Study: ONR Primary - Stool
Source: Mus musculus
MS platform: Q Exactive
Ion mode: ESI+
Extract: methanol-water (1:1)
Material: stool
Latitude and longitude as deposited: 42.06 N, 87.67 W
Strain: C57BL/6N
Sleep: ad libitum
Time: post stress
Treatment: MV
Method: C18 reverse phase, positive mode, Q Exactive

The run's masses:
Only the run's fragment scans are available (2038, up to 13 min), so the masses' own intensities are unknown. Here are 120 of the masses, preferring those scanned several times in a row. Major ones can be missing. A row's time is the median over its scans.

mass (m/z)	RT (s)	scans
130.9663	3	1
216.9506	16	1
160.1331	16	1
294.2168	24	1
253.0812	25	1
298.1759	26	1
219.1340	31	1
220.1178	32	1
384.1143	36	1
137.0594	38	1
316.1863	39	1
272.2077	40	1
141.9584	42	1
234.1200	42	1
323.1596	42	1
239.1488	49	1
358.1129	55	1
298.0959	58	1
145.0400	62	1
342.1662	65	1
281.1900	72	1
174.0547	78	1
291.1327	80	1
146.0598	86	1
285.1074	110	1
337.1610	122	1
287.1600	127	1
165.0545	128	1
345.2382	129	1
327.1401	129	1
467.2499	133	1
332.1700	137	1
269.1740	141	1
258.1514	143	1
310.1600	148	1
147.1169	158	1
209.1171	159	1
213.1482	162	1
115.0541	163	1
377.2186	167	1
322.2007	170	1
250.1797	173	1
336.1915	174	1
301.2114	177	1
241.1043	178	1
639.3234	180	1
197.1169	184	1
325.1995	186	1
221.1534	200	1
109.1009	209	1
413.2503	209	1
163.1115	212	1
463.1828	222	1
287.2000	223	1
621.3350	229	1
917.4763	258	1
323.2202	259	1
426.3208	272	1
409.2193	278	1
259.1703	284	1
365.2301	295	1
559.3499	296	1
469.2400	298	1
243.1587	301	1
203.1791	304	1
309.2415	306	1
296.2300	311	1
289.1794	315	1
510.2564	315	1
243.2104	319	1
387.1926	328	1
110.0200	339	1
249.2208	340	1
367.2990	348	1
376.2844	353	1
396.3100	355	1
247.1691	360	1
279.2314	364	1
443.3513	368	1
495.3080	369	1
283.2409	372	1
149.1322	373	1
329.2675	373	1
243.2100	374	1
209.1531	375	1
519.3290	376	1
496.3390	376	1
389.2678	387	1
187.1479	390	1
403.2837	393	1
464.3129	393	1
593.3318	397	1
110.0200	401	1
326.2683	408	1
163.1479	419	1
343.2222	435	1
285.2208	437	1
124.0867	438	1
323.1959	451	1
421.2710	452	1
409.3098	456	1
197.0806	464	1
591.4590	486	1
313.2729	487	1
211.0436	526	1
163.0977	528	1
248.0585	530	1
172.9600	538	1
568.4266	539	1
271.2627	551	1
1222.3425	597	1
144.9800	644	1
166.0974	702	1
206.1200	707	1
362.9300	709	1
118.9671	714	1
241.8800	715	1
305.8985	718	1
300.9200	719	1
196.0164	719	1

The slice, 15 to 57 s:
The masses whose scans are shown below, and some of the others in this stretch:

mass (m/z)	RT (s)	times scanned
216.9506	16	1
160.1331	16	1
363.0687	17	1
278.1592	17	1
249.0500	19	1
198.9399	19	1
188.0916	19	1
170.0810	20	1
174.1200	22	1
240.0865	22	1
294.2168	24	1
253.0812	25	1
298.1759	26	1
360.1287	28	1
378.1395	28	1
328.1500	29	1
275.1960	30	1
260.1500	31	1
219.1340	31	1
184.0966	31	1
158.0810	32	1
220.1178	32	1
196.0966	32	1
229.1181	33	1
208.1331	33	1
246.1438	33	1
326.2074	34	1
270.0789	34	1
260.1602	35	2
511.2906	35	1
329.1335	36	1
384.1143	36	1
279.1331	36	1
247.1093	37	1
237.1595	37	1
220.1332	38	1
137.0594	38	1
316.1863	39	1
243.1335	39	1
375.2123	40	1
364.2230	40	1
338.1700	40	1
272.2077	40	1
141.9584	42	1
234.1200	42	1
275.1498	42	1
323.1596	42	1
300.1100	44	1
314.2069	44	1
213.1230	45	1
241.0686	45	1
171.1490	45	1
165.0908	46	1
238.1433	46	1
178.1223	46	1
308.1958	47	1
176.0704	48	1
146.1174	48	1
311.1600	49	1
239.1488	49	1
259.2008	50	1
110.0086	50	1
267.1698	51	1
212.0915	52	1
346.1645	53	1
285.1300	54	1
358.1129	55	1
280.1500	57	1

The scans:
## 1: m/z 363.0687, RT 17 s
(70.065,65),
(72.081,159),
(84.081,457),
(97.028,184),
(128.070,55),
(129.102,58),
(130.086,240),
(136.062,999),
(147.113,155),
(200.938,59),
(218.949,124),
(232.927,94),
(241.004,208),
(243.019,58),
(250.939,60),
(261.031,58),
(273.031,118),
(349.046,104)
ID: By mass alone: 136.062 C5H6N5+, 130.086 C6H12NO2+, 97.028 C5H5O2+, 84.081 C5H10N+, 72.081 C4H10N+. Formula candidates: C14H15N6O2S2+ 0.08. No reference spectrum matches.

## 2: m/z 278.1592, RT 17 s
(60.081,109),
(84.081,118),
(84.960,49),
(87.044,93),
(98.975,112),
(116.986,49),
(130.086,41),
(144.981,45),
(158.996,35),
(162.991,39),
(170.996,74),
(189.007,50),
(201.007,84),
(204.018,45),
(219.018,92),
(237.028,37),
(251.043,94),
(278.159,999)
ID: By mass alone: 130.086 C6H12NO2+, 87.044 C4H7O2+, 84.081 C5H10N+, 60.081 C3H10N+. No formula scored well. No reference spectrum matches.

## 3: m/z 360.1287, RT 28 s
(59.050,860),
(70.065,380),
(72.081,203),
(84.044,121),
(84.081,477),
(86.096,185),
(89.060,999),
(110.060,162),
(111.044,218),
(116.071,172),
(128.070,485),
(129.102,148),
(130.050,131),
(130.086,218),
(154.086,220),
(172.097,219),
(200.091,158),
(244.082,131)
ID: Ion formula probably C15H22NO9+. This ion alone may not settle the call.

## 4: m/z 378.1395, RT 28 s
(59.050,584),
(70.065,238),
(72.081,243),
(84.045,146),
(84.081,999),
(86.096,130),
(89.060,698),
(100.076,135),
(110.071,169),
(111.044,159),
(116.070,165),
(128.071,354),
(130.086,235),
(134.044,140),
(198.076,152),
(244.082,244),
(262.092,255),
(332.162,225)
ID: The ion is C15H24NO10+.

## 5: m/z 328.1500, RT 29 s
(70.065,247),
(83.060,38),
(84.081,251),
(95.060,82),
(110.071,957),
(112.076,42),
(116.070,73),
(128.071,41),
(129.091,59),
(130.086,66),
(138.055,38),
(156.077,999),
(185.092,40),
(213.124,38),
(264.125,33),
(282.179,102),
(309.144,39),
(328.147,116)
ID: Ion formula probably C14H22N3O6+.

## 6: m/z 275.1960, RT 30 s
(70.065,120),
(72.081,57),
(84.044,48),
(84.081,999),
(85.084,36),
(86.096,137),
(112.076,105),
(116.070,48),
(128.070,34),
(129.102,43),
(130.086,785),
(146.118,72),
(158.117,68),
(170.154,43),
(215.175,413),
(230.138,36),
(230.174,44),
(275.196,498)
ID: Ion C13H27N2O4+, likely [M+H]+ of C13H26N2O4; structure open. Likely class: Carboxylic acids and derivatives.

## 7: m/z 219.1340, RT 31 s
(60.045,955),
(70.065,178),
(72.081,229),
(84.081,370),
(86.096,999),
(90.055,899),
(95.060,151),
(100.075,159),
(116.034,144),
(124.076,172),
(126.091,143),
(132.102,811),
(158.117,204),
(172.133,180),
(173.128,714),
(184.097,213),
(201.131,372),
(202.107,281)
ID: Precursor loses NH3 to 202.107, H2O + NH3 to 184.097, CH2O2 to 173.128. Tentatively Serylleucine, CC(C)CC(NC(=O)C(N)CO)C(=O)O or a related isomer (C9H18N2O4, [M+H]+).
Possible structures for C9H18N2O4 [M+H]+ (probability): Serylleucine, CC(C)CC(NC(=O)C(N)CO)C(=O)O: 19%; Ser-Ile, CCC(C)C(NC(=O)C(N)CO)C(=O)O: 19%; something else: 62%

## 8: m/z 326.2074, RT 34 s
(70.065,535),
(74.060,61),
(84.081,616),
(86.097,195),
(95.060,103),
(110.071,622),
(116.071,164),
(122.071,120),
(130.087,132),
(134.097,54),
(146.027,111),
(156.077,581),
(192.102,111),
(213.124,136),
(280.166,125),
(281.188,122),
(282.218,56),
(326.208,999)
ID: Ion C16H28N3O4+, likely [M+H]+ of C16H27N3O4; structure open.
Possible structures for C16H27N3O4 [M+H]+ (probability): Ile-Pro-Pro, CCC(C)C(N)C(=O)N1CCCC1C(=O)N1CCCC1C(=O)O: 15%; Leu-Pro-Pro, CC(C)CC(N)C(=O)N1CCCC1C(=O)N1CCCC1C(=O)O: 13%; something else: 72%

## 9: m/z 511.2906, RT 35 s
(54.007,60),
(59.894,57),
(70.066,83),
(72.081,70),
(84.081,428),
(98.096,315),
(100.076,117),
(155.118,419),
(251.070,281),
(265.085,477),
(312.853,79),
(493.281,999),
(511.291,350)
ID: Precursor loses H2O to 493.281. Ion C28H39N4O5+, likely [M+H]+ of C28H38N4O5; structure open.

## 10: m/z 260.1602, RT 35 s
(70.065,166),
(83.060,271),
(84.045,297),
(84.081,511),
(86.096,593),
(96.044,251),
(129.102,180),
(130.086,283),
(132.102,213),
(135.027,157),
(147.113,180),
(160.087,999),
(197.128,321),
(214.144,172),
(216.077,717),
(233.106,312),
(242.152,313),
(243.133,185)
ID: Ion C11H22N3O4+, likely [M+H]+ of C11H21N3O4; structure open.

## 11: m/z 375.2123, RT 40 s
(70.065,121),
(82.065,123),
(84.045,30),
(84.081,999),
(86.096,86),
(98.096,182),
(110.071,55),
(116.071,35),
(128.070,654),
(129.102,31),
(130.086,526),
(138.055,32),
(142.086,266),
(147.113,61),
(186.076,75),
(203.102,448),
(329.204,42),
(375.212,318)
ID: Ion formula probably C17H31N2O7+. This ion alone may not settle the call.

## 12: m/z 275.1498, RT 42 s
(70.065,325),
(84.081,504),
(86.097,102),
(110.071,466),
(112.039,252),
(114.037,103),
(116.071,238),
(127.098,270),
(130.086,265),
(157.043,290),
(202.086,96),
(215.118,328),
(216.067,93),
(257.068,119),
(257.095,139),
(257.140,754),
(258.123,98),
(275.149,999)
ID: The ion is C14H19N4O2+.

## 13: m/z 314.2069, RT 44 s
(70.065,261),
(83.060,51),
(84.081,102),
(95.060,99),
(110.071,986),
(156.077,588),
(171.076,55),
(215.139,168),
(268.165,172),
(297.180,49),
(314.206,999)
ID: Precursor loses C2H6O to 268.165. Ion C15H28N3O4+, likely [M+H]+ of C15H27N3O4; structure open. This scan alone may not settle the call.

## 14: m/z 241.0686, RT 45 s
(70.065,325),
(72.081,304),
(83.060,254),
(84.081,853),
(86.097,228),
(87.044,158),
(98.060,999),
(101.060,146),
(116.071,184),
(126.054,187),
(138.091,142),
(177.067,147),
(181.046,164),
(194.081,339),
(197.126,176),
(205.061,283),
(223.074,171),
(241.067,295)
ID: By mass alone: 101.060 C5H9O2+, 98.060 C5H8NO+, 87.044 C4H7O2+, 83.060 C4H7N2+, 70.065 C4H8N+. No formula scored well. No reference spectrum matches.

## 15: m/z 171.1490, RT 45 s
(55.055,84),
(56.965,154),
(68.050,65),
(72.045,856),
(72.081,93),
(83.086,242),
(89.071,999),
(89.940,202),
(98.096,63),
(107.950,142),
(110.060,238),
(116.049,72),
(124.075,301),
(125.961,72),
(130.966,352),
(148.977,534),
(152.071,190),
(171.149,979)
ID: [M+H]+ of C9H18N2O; best candidate, uncertain: 3-Cyclohexyl-1,1-dimethylurea, CN(C)C(=O)NC1CCCCC1.

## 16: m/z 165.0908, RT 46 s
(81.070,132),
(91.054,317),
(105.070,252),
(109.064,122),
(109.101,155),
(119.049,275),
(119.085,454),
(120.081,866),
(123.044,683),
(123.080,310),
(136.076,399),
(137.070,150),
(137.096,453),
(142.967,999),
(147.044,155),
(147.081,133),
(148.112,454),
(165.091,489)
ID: Precursor loses CO to 137.096, C2H2O to 123.080, C3H6 to 123.044, CH2O2 to 119.085. By mass alone: 137.096 C9H13O+, 136.076 C8H10NO+, 123.044 C7H7O2+, 120.081 C8H10N+, 119.085 C9H11+. No formula scored well. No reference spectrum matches.

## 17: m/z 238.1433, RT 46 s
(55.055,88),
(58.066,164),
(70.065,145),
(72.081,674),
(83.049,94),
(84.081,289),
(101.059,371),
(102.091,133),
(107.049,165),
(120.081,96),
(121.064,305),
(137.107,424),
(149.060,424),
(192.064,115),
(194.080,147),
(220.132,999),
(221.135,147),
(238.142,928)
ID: Precursor loses H2O to 220.132. By mass alone: 107.049 C7H7O+, 101.059 C5H9O2+, 84.081 C5H10N+, 72.081 C4H10N+, 58.066 C3H8N+. No formula scored well. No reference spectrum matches.

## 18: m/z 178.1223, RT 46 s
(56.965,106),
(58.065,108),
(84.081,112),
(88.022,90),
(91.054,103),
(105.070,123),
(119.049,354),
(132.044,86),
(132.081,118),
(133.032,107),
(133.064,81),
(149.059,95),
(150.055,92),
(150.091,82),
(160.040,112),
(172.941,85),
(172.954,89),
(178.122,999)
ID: Precursor loses C2H4 to 150.091, C2H7N to 133.064, C2H6O to 132.081, C3H9N to 119.049. Ion C11H16NO+, likely [M+H]+ of C11H15NO; structure open.
Possible structures for C11H17NO2 [M+H-H2O]+ (probability): Deterenol, CC(C)NCC(O)c1ccc(O)cc1: 10%; something else: 90%

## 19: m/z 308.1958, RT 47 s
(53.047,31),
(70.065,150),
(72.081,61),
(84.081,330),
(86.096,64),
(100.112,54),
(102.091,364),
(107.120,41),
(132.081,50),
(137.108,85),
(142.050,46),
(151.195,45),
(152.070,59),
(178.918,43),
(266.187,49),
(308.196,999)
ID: Ion C16H26N3O3+, likely [M+H]+ of C16H25N3O3; structure open. This scan alone may not settle the call.

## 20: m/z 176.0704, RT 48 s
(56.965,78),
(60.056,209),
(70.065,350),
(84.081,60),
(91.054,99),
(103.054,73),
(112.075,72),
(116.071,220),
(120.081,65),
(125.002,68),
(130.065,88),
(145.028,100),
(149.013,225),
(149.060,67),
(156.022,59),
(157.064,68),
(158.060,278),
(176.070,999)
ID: Precursor loses H2O to 158.060, HCN to 149.060, CH5N to 145.028, CH2O2 to 130.065. Ion C10H10NO2+, likely [M+H]+ of C10H9NO2; structure open.

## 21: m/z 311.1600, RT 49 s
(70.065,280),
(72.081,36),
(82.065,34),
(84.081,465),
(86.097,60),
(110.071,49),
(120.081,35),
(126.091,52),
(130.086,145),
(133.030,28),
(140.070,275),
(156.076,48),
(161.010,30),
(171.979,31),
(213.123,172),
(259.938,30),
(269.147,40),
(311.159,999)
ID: Ion formula probably C15H23N2O5+.

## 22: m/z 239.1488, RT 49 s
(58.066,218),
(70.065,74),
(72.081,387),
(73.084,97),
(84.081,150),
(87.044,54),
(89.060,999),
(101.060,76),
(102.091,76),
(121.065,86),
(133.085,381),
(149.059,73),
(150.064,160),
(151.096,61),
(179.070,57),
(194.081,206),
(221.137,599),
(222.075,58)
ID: By mass alone: 133.085 C6H13O3+, 89.060 C4H9O2+, 84.081 C5H10N+, 72.081 C4H10N+, 58.066 C3H8N+. No formula scored well. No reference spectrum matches.

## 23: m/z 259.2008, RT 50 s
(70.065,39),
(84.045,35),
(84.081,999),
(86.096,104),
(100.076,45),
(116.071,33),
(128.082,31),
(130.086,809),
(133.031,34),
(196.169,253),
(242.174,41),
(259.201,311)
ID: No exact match. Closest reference: Lys-C8:0, CCCCCCCC(=O)NC(CCCCN)C(=O)O ([M+H]+ 273.2173), shifted by -14.0157 (-CH2). That gives C13H26N2O3 ([M+H]+). Most simply one CH2 fewer (demethylated form or lower homolog), position undetermined. Treat the relationship as a lead only.

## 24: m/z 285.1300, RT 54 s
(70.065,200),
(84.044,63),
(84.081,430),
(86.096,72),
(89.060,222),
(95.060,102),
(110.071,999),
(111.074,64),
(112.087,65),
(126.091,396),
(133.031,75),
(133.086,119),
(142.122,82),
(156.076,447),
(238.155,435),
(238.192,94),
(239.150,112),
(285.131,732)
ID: By mass alone: 156.076 C6H10N3O2+, 126.091 C7H12NO+, 110.071 C5H8N3+, 89.060 C4H9O2+, 84.081 C5H10N+. No formula scored well. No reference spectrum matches.

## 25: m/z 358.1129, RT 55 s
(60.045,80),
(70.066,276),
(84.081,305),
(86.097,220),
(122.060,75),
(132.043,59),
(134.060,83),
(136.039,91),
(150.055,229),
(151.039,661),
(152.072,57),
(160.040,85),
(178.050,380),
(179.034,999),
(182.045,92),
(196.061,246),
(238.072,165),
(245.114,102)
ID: The ion is C15H20NO9+. Likely class: Carboxylic acids and derivatives.

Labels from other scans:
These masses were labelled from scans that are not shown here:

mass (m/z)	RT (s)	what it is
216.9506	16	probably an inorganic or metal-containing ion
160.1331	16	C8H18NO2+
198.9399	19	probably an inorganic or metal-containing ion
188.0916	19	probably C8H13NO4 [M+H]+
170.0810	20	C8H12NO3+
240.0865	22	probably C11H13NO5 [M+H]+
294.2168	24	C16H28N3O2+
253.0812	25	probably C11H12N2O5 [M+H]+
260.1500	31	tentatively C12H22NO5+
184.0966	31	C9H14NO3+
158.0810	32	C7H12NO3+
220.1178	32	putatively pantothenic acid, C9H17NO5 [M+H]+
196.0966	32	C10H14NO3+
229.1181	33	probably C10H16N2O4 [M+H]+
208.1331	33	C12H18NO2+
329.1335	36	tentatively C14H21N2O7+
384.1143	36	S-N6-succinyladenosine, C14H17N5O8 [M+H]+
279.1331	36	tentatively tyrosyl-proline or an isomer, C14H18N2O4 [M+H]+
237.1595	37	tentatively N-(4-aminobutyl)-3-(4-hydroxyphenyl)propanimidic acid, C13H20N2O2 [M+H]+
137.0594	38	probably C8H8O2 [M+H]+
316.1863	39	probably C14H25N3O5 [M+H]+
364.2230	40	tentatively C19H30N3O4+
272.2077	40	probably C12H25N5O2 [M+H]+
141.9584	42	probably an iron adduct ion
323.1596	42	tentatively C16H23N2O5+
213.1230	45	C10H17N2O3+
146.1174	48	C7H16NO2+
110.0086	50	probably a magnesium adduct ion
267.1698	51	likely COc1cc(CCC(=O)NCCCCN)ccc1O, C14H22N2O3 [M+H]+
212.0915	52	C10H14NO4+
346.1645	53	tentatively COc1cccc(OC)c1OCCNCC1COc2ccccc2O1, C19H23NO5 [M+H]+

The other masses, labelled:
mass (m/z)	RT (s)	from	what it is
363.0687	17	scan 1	unknown
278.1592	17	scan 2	unknown
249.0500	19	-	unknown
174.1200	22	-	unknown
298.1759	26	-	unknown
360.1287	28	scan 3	tentatively C15H22NO9+
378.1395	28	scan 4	C15H24NO10+
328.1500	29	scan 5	tentatively C14H22N3O6+
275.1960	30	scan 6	probably C13H26N2O4 [M+H]+
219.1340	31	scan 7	tentatively Serylleucine or an isomer, C9H18N2O4 [M+H]+
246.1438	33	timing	probably [M+NH4]+ of the molecule that gives 229.1181 (C10H16N2O4)
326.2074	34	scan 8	probably C16H27N3O4 [M+H]+
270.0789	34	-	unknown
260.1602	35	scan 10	probably C11H21N3O4 [M+H]+
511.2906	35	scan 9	probably C28H38N4O5 [M+H]+
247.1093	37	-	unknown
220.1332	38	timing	probably [M+H-NH3]+ of the molecule that gives 237.1595 (C13H20N2O2)
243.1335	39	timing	probably [M+H-NH3]+ of the molecule that gives 260.1602 (C11H21N3O4)
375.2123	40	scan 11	tentatively C17H31N2O7+
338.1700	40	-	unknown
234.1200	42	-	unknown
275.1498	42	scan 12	C14H19N4O2+
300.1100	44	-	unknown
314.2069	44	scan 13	probably C15H27N3O4 [M+H]+
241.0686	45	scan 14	unknown
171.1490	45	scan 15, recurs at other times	tentatively 3-Cyclohexyl-1,1-dimethylurea, C9H18N2O [M+H]+ (perhaps background, or a peak's tail)
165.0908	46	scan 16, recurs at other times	unknown (perhaps background, or a peak's tail)
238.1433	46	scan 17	unknown
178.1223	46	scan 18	probably C11H15NO [M+H]+
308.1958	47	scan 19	probably C16H25N3O3 [M+H]+
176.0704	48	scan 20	probably C10H9NO2 [M+H]+
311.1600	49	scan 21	tentatively C15H23N2O5+
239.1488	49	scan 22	unknown
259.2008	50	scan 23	probably C13H26N2O3 [M+H]+
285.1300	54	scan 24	unknown
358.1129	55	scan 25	C15H20NO9+
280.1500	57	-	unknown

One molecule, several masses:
- At 33 s, 2 masses probably come from one molecule, C10H16N2O4: 229.1181 [M+H]+ and 246.1438 [M+NH4]+.
- At 35 s, 2 masses probably come from one molecule, C11H21N3O4: 260.1602 [M+H]+ and 243.1335 [M+H-NH3]+.
- At 37 s, 2 masses probably come from one molecule, tentatively N-(4-aminobutyl)-3-(4-hydroxyphenyl)propanimidic acid (C13H20N2O2): 237.1595 [M+H]+ and 220.1332 [M+H-NH3]+.